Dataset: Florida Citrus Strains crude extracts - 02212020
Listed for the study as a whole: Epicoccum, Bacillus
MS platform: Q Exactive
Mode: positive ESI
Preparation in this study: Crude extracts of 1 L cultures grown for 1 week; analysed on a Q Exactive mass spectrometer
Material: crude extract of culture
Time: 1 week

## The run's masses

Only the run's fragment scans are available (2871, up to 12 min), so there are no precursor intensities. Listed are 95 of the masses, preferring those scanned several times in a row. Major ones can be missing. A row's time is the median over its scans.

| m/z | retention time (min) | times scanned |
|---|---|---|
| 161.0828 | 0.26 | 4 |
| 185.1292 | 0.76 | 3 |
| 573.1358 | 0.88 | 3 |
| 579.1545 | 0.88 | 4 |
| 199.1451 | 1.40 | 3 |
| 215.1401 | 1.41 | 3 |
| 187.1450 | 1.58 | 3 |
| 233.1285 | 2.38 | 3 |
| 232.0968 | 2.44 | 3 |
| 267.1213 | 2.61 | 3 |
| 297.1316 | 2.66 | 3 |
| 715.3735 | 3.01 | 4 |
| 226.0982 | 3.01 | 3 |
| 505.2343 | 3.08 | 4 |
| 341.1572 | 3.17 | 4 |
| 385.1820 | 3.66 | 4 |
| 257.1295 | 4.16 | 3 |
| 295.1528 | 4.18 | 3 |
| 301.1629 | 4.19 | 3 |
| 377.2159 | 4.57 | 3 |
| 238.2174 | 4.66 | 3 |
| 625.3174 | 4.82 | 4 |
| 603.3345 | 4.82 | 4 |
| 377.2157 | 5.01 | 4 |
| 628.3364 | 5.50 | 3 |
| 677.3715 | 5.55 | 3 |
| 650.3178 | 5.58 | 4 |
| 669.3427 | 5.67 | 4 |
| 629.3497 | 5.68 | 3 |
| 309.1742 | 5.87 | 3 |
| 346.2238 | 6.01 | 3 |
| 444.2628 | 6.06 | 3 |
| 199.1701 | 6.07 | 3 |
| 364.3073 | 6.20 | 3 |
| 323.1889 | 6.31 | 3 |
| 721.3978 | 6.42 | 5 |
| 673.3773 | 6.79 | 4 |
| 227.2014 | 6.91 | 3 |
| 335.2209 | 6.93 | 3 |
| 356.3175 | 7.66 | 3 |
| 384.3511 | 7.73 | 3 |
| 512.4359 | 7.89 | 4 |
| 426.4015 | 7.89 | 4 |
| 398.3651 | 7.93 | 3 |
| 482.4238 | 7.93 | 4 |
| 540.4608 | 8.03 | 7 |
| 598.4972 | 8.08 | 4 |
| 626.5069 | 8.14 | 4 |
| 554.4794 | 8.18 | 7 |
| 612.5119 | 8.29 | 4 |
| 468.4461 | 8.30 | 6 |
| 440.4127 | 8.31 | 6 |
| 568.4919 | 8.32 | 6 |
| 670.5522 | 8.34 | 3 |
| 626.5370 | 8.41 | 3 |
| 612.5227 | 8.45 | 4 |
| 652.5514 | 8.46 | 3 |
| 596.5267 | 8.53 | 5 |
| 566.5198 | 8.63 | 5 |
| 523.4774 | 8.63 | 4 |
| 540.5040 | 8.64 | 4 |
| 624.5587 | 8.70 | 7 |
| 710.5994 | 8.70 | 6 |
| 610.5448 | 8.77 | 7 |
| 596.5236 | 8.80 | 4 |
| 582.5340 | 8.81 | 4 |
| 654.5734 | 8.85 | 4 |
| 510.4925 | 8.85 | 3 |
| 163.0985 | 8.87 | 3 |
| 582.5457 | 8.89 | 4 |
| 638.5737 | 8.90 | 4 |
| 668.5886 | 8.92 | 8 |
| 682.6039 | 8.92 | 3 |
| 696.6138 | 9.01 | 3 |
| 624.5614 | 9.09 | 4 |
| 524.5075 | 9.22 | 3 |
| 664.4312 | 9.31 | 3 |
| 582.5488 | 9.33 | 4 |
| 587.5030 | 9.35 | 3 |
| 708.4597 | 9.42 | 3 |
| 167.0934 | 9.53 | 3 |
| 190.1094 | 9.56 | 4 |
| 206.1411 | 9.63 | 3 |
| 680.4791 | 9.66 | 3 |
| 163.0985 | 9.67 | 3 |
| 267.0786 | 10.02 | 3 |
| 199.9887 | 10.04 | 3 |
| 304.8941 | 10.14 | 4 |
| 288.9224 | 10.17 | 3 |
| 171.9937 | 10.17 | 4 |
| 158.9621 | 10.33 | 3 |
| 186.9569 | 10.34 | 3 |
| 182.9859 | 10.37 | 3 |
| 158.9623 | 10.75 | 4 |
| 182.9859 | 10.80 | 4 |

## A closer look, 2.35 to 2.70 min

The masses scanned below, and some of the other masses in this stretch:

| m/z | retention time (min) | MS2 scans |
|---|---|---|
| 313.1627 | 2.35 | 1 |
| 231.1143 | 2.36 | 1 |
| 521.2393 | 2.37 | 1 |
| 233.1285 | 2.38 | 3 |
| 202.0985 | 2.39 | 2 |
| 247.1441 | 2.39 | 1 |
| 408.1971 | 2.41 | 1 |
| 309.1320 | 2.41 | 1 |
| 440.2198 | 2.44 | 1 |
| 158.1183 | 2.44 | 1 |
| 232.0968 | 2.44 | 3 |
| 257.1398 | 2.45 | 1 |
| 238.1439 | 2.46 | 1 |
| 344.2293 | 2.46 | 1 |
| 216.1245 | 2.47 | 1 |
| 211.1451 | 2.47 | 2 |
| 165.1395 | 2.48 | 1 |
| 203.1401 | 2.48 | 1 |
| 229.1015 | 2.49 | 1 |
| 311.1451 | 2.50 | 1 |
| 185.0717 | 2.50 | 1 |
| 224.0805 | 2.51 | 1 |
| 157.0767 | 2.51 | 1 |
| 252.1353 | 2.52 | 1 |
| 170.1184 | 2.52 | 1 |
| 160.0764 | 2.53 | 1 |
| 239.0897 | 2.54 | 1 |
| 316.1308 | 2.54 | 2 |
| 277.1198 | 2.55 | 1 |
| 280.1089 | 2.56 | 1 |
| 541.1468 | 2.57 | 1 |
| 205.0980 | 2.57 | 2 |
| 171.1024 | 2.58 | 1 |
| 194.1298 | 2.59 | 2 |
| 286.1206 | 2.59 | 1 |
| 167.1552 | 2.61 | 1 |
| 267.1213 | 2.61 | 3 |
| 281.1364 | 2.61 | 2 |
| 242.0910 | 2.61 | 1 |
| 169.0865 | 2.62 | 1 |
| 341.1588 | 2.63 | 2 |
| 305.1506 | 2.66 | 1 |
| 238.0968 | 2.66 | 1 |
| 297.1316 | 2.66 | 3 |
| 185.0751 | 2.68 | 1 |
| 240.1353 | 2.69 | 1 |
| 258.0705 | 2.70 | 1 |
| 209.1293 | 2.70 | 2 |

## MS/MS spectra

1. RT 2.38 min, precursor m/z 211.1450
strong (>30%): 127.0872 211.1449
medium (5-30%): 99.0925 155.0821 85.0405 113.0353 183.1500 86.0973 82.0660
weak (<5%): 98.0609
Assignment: The ion is C11H19N2O2+.
Peak assignments: 211.1449: C11H19N2O2+ precursor; 183.1500: C10H19N2O+ (loss of CO); 155.0821: C7H11N2O2+ (loss of C4H8); 127.0872: C6H11N2O+ (loss of C5H8O); 113.0353: C4H5N2O2+ (loss of C7H14); 99.0925: C5H11N2+; 86.0973: C5H12N+; 85.0405: C3H5N2O+; 82.0660: C5H8N+

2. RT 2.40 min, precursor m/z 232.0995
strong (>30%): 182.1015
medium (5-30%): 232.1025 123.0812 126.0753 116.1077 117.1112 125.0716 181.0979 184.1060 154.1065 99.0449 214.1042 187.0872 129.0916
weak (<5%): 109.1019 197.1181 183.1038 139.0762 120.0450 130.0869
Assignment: Low-mass fragments fit 129.0916 C7H13O2+, 123.0812 C8H11O+, 116.1077 C6H14NO+, 99.0449 C5H7O2+. No formula scored well. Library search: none.

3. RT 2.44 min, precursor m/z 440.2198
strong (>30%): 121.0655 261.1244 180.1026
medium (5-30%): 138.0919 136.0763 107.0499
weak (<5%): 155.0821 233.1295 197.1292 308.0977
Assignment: Likely formula C24H29N3O5 ([M+H]+, ion C24H30N3O5+).
Peak assignments: 261.1244: C14H17N2O3+; 233.1295: C13H17N2O2+; 180.1026: C10H14NO2+; 155.0821: C7H11N2O2+; 138.0919: C8H12NO+; 136.0763: C8H10NO+; 121.0655: C8H9O+; 107.0499: C7H7O+

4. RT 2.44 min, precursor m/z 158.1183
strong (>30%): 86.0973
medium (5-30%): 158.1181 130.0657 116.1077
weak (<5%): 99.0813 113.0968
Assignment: The ion is C8H16NO2+.
Peak assignments: 158.1181: C8H16NO2+ precursor; 116.1077: C6H14NO+ (loss of C2H2O); 86.0973: C5H12N+ (loss of C3H4O2)

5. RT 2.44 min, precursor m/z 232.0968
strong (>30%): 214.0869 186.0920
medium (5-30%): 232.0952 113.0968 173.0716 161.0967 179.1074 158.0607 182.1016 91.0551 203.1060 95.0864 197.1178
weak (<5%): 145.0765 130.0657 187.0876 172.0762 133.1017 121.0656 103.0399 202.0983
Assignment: Formula C13H13NO3 ([M+H]+), rings plus double bonds: 8. No structure assigned.
Peak assignments: 232.0952: C13H14NO3+ precursor; 214.0869: C13H12NO2+ (loss of H2O); 186.0920: C12H12NO+ (loss of CH2O2); 161.0967: C11H13O+ (loss of C2HNO2); 158.0607: C10H8NO+ (loss of C3H6O2); 130.0657: C9H8N+; 95.0864: C7H11+; 91.0551: C7H7+

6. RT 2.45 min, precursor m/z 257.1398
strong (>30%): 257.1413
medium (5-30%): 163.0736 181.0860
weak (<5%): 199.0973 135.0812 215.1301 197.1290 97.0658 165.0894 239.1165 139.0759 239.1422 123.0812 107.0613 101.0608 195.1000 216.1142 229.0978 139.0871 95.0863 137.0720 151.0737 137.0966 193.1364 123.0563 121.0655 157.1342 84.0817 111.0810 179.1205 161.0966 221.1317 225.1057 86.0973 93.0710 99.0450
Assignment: Losses from the precursor: C2H2O to 215.1301, C6H10O4 to 111.0810, C6H10O5 to 95.0863. Low-mass fragments fit 137.0966 C9H13O+, 137.0720 C7H9N2O+, 135.0812 C9H11O+, 123.0812 C8H11O+, 123.0563 C6H7N2O+, 121.0655 C8H9O+, 111.0810 C7H11O+, 107.0613 C6H7N2+, 101.0608 C5H9O2+, 99.0450 C5H7O2+, 97.0658 C6H9O+, 95.0863 C7H11+, 86.0973 C5H12N+, 84.0817 C5H10N+. No formula scored well. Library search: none.

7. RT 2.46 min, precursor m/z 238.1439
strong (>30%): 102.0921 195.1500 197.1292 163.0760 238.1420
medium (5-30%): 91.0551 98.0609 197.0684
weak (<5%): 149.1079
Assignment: Low-mass fragments fit 102.0921 C5H12NO+, 98.0609 C5H8NO+, 91.0551 C7H7+. No formula scored well. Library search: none.

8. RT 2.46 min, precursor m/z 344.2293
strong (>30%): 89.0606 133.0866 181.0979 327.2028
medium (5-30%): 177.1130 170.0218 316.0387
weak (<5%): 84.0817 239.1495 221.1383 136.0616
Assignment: C14H30O8, seen as [M+NH4]+; assigned to heptaethylene glycol, OCCOCCOCCOCCOCCOCCOCCO.
Ranked candidates for C14H30O8 [M+NH4]+: heptaethylene glycol, OCCOCCOCCOCCOCCOCCOCCO 0.92; none of these 0.08
Peak assignments: 327.2028: C14H31O8+ (loss of NH3); 177.1130: C8H17O4+; 133.0866: C6H13O3+; 89.0606: C4H9O2+

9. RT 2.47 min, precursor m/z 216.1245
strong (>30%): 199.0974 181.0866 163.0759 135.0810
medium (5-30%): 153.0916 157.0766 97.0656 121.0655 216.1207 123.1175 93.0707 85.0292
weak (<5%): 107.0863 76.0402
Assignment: Likely formula C10H14O4 ([M+NH4]+, ion C10H18NO4+).
Ranked candidates for C10H14O4 [M+NH4]+: 5-[2-(5-oxooxolan-2-yl)ethyl]oxolan-2-one, O=C1CCC(CCC2CCC(=O)O2)O1 0.18; O=C(O)CCC1CCC2OC(=O)CC12 0.05; 7-(5-oxooxolan-2-yl)oxepan-2-one, O=C1CCCCC(C2CCC(=O)O2)O1 0.04; 2-[6-(carboxymethyl)cyclohex-3-en-1-yl]acetic acid, O=C(O)CC1CC=CCC1CC(=O)O 0.03; none of these 0.70
Peak assignments: 199.0974: C10H15O4+ (loss of NH3); 181.0866: C10H13O3+ (loss of H2O + NH3); 163.0759: C10H11O2+ (loss of 2 H2O + NH3); 153.0916: C9H13O2+ (loss of CH5NO2); 135.0810: C9H11O+; 123.1175: C9H15+ (loss of CH3NO4); 121.0655: C8H9O+; 107.0863: C8H11+; 97.0656: C6H9O+; 93.0707: C7H9+; 85.0292: C4H5O2+

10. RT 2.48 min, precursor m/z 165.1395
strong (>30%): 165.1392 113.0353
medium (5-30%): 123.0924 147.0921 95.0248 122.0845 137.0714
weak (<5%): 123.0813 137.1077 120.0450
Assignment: Losses from the precursor: C3H6 to 123.0924. Low-mass fragments fit 123.0924 C7H11N2+. No formula scored well. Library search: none.

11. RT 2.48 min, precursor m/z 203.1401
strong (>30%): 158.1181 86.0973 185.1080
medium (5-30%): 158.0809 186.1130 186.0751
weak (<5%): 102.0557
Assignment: Likely formula C9H18N2O3 ([M+H]+, ion C9H19N2O3+). Class: Carboxylic acids and derivatives.
Peak assignments: 158.1181: C8H16NO2+ (loss of CH3NO); 86.0973: C5H12N+

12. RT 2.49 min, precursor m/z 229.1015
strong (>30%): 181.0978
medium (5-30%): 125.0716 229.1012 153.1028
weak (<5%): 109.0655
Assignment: The ion is C10H17N2O2S+.
Peak assignments: 229.1012: C10H17N2O2S+ precursor; 181.0978: C9H13N2O2+ (loss of CH4S); 153.1028: C8H13N2O+ (loss of C2H4OS); 125.0716: C6H9N2O+

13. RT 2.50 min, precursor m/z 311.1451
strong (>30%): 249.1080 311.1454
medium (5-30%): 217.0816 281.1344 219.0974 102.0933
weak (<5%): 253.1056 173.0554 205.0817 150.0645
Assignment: Likely formula C10H20N6O4 ([M+Na]+, ion C10H20N6NaO4+). Class: Organooxygen compounds. Another ion of the same compound would help confirm this.
Peak assignments: 311.1454: C10H20N6NaO4+ precursor; 281.1344: C9H18N6NaO3+ (loss of CH2O); 249.1080: C8H14N6NaO2+ (loss of C2H6O2); 219.0974: C7H12N6NaO+ (loss of C3H8O3)

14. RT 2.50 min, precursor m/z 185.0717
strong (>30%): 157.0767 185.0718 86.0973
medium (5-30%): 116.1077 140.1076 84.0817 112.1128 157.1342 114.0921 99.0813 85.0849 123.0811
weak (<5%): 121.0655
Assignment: [M+H]+ of C11H8N2O; best candidate, uncertain: Fuberidazole, c1coc(-c2nc3ccccc3[nH]2)c1.

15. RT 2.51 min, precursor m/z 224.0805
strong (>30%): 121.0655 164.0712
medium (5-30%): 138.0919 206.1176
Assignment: Low-mass fragments fit 121.0655 C8H9O+. No formula scored well. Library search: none.

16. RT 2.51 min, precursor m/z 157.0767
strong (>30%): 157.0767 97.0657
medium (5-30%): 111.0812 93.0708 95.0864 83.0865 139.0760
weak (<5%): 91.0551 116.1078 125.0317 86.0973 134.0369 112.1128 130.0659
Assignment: Best ion formula, uncertain: C10H9N2+. Possibly formed in the source. Some main peaks are unassigned, so the spectrum may be mixed.

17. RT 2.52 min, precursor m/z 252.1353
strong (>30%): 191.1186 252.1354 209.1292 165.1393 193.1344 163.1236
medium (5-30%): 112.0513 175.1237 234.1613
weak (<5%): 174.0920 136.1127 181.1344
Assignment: Best ion formula, uncertain: C12H18N3O3+. This spectrum alone may not be enough to confirm it.
Peak assignments: 252.1354: C12H18N3O3+ precursor; 209.1292: C11H17N2O2+ (loss of HNCO); 193.1344: C11H17N2O+ (loss of CHNO2); 191.1186: C11H15N2O+ (loss of CH3NO2); 175.1237: C11H15N2+ (loss of CH3NO3); 174.0920: C11H12NO+ (loss of CH6N2O2); 165.1393: C10H17N2+ (loss of C2HNO3); 163.1236: C10H15N2+ (loss of C2H3NO3); 112.0513: C4H6N3O+

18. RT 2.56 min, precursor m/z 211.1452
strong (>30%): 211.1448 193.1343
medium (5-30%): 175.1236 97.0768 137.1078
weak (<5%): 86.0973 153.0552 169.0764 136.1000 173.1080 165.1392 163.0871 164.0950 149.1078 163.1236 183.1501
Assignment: The ion is C11H19N2O2+.
Peak assignments: 211.1448: C11H19N2O2+ precursor; 193.1343: C11H17N2O+ (loss of H2O); 175.1236: C11H15N2+ (loss of 2 H2O); 165.1392: C10H17N2+ (loss of CH2O2); 163.0871: C9H11N2O+; 137.1078: C8H13N2+ (loss of C3H6O2); 97.0768: C5H9N2+; 86.0973: C5H12N+

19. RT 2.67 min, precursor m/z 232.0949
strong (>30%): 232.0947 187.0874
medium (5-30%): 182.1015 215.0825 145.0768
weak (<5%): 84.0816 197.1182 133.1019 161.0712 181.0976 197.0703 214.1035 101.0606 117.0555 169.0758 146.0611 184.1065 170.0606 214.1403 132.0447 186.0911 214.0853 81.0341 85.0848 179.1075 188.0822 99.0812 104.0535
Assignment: Low-mass fragments fit 133.1019 C10H13+, 117.0555 C5H9O3+, 101.0606 C5H9O2+, 84.0816 C5H10N+. No formula scored well. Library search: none.

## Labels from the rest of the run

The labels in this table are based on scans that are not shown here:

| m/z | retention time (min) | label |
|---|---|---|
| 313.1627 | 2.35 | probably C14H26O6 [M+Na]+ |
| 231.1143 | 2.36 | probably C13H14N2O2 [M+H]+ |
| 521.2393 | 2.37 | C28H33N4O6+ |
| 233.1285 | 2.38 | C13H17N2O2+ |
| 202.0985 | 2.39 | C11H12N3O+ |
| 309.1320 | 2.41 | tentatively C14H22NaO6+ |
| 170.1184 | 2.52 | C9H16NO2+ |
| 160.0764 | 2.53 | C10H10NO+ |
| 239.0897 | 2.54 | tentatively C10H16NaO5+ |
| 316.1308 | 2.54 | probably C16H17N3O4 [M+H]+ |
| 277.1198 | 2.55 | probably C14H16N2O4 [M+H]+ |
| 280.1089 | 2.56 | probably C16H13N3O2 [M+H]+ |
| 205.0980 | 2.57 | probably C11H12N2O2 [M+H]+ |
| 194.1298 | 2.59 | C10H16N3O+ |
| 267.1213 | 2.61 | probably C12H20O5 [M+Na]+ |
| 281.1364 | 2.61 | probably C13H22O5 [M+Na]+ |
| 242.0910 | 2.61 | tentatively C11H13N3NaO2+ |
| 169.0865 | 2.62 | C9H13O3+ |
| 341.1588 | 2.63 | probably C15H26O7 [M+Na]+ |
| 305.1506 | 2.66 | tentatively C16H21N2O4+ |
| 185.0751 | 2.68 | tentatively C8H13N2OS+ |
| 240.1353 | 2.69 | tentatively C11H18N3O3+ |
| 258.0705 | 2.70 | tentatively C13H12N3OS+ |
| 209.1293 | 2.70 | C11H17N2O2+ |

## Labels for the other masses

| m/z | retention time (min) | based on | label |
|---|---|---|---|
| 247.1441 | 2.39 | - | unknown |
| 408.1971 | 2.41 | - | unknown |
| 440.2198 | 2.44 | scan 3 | probably C24H29N3O5 [M+H]+ |
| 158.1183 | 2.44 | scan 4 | C8H16NO2+ |
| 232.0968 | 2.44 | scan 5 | probably C13H13NO3 [M+H]+ |
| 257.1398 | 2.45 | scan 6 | unknown |
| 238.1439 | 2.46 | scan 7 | unknown |
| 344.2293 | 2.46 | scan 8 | heptaethylene glycol, C14H30O8 [M+NH4]+, usually a lab contaminant |
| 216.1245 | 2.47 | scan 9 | probably C10H14O4 [M+NH4]+ |
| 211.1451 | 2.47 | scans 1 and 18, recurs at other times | C11H19N2O2+ (perhaps background, or a peak's tail) |
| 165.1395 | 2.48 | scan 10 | unknown |
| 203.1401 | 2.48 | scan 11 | probably C9H18N2O3 [M+H]+ |
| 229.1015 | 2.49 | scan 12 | C10H17N2O2S+ |
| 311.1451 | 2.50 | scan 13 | probably C10H20N6O4 [M+Na]+ |
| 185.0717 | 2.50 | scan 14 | tentatively Fuberidazole, C11H8N2O [M+H]+ |
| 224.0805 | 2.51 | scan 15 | unknown |
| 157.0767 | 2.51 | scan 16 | tentatively C10H9N2+ (the spectrum may be mixed) |
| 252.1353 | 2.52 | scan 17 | tentatively C12H18N3O3+ |
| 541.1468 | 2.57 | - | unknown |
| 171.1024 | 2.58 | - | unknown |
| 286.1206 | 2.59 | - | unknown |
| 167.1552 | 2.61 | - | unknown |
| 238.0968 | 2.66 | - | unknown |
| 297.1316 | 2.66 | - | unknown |